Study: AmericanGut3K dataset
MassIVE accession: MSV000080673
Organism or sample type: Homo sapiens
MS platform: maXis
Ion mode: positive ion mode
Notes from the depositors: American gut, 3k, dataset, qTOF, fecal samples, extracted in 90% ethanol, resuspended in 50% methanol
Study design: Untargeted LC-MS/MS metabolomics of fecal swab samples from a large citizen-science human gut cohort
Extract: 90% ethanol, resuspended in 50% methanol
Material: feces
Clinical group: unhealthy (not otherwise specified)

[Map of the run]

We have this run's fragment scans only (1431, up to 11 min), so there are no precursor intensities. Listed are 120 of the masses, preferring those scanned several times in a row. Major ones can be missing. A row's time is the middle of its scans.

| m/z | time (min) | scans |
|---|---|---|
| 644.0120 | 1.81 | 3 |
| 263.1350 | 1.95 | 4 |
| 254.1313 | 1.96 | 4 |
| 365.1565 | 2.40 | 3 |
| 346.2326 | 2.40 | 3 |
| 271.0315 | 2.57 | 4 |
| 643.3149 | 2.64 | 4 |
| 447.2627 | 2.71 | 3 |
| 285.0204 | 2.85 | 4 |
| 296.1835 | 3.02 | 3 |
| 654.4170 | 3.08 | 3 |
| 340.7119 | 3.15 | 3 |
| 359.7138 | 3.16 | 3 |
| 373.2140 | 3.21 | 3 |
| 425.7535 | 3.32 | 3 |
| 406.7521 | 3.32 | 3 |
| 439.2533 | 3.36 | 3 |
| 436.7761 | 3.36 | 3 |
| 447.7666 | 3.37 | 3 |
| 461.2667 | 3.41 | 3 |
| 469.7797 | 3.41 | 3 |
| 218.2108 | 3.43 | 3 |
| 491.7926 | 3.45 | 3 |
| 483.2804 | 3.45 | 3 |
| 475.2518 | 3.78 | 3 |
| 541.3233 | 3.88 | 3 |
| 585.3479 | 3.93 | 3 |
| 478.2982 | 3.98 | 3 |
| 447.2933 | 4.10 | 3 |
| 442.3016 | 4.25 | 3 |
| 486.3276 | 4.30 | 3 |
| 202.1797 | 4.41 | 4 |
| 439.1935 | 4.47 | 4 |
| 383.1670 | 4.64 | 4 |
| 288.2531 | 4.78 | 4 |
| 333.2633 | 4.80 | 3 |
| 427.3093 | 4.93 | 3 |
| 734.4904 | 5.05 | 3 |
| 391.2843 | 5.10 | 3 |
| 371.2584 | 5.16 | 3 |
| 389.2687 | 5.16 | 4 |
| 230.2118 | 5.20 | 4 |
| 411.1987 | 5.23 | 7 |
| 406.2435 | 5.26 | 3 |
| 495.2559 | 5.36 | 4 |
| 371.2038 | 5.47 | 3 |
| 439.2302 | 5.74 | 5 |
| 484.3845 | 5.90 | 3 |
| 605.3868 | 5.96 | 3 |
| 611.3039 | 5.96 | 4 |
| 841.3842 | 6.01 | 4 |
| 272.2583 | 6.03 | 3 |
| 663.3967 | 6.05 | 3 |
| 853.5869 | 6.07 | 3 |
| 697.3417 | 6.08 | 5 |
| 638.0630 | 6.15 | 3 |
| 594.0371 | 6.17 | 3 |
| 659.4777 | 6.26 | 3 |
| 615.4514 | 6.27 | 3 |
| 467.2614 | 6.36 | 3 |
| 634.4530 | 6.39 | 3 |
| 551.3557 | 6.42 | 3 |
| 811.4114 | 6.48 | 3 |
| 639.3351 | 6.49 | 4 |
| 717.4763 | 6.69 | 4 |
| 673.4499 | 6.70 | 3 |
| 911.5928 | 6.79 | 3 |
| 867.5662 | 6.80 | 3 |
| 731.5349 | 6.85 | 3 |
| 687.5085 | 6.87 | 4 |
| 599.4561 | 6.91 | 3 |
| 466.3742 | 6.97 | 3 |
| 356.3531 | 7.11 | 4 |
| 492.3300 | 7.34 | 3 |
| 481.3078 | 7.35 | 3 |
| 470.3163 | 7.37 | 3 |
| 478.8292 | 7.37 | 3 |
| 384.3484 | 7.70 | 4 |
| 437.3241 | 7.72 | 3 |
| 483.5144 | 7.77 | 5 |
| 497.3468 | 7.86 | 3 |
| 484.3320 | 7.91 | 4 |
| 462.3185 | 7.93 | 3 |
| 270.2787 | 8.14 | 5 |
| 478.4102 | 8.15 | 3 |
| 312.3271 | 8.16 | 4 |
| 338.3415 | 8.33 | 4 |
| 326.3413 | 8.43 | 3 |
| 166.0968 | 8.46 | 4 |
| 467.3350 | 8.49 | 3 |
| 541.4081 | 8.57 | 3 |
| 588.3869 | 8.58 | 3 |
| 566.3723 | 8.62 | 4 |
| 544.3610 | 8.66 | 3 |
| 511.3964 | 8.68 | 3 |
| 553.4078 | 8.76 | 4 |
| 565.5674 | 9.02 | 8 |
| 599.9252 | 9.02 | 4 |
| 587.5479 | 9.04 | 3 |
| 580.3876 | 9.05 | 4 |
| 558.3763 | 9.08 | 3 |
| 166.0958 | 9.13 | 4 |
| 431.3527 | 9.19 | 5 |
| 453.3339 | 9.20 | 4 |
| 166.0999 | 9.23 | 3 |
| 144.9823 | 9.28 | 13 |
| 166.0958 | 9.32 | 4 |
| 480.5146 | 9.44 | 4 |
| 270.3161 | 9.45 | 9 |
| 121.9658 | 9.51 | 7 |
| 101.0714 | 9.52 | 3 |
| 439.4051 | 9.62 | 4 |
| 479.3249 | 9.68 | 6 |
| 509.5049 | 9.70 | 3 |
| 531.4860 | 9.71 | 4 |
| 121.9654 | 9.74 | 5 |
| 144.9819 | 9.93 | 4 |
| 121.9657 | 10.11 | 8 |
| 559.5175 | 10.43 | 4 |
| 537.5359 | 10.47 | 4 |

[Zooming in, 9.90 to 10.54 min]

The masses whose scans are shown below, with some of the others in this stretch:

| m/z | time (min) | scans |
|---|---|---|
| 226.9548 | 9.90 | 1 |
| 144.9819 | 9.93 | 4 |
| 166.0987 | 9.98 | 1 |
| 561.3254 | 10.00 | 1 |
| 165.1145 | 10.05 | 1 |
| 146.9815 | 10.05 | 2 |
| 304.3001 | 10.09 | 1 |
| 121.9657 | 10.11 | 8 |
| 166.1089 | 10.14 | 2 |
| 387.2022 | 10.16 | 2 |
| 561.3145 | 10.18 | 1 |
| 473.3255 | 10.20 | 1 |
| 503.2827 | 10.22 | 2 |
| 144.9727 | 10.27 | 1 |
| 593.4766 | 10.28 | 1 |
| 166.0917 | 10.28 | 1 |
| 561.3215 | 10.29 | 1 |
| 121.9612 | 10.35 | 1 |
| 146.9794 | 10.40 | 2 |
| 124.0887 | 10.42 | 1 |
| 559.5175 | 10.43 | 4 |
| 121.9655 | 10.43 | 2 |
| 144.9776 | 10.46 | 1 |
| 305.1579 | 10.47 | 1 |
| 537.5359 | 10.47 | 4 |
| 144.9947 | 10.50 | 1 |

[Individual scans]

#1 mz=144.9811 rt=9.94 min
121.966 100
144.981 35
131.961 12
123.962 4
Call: Likely inorganic or metal-containing ion. Estimated probability 0.80.

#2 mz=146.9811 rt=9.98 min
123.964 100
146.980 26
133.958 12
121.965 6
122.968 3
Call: Likely inorganic or metal-containing ion. Estimated probability 0.80.

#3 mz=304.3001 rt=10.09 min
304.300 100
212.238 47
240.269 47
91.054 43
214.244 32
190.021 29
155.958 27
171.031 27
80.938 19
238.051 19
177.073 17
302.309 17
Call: Ion formula C21H38N+; adduct and structure open.

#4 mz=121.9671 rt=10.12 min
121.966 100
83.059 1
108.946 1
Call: Likely inorganic or metal-containing ion. This scan alone may not settle the call. Estimated probability 0.68.

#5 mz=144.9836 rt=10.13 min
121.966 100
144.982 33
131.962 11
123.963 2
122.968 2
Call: Ion formula probably C5H2N2NaS+. This scan alone may not settle the call. Some main peaks are unassigned, so the spectrum may be mixed.

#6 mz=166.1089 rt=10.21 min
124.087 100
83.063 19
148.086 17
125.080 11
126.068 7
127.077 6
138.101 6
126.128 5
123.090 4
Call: Ion formula probably C7H12N5+. The call may need more than this one scan. Estimated probability 0.84.
Peaks:
124.087 C6H10N3+ (loss of CH2N2)
Structure candidates for C7H11N5 [M+H]+, most likely first:
2-(4,6-dimethylpyrimidin-2-yl)guanidine, Cc1cc(C)nc(N=C(N)N)n1 (15%)
2-(2,6-dimethylpyrimidin-4-yl)guanidine, Cc1cc(N=C(N)N)nc(C)n1 (6%)
not listed (79%)

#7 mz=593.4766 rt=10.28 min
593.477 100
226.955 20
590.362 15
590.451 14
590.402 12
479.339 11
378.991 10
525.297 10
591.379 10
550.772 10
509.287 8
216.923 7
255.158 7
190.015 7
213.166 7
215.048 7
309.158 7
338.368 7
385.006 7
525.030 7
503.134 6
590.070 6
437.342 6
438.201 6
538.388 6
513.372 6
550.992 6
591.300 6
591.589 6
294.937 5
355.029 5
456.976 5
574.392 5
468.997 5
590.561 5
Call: Ion formula probably C36H65O6+. This scan alone may not settle the call.

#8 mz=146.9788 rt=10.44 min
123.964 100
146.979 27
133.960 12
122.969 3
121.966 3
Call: Likely inorganic or metal-containing ion. Estimated probability 0.80.

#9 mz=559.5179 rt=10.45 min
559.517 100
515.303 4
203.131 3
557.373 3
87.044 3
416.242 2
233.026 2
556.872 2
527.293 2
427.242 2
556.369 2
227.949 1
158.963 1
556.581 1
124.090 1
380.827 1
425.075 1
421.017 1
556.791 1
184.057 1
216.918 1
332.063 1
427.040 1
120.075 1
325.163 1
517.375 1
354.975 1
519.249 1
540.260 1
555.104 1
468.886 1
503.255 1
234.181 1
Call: Ion formula probably C34H68N2NaO2+. This ion alone may not settle the call.

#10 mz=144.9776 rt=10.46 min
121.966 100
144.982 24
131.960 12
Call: Likely inorganic or metal-containing ion. This scan alone may not settle the call. Estimated probability 0.59.

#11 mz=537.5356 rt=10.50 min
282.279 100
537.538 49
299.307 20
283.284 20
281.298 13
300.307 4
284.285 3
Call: [M+H]+ of C34H68N2O2; a weak lead is N-[2-(hexadecanoylamino)ethyl]hexadecanamide, CCCCCCCCCCCCCCCC(=O)NCCNC(=O)CCCCCCCCCCCCCCC or something close to it. Estimated probability 0.68. Class: Fatty Acyls.
Peaks:
282.279 C18H36NO+
299.307 C18H39N2O+
537.538 C34H69N2O2+ (precursor)

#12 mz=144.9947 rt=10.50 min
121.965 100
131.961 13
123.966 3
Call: Likely inorganic or metal-containing ion. Estimated probability 0.80.

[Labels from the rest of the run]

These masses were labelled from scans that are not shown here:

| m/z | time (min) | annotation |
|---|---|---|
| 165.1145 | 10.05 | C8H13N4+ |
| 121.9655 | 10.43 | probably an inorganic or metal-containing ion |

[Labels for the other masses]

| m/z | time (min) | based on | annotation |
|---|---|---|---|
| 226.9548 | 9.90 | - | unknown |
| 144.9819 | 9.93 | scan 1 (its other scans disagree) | probably an inorganic or metal-containing ion |
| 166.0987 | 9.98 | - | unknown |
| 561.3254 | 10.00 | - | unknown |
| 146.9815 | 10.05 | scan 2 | probably an inorganic or metal-containing ion |
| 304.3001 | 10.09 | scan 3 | probably C21H38N+ |
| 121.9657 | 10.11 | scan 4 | probably an inorganic or metal-containing ion |
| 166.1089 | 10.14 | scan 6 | tentatively C7H12N5+ |
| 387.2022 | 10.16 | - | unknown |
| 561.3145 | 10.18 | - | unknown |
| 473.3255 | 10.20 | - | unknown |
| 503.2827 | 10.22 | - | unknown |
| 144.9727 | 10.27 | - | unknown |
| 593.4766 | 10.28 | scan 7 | tentatively C36H65O6+ |
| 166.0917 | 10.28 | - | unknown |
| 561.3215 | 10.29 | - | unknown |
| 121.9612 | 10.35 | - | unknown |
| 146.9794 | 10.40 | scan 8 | probably an inorganic or metal-containing ion |
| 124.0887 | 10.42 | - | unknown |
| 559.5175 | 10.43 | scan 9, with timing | probably [M+Na]+ of the molecule that gives 537.5359 (tentatively N-[2-(hexadecanoylamino)ethyl]hexadecanamide or an isomer), usually a lab contaminant |
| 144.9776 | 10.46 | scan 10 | probably an inorganic or metal-containing ion |
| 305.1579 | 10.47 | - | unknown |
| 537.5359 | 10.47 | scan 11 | tentatively N-[2-(hexadecanoylamino)ethyl]hexadecanamide or an isomer, C34H68N2O2 [M+H]+, usually a lab contaminant |
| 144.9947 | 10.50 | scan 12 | probably an inorganic or metal-containing ion |

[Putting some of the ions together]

- At 10.47 min, 2 masses probably come from one molecule, tentatively N-[2-(hexadecanoylamino)ethyl]hexadecanamide or an isomer (C34H68N2O2), usually a lab contaminant: 537.5359 [M+H]+ and 559.5175 [M+Na]+.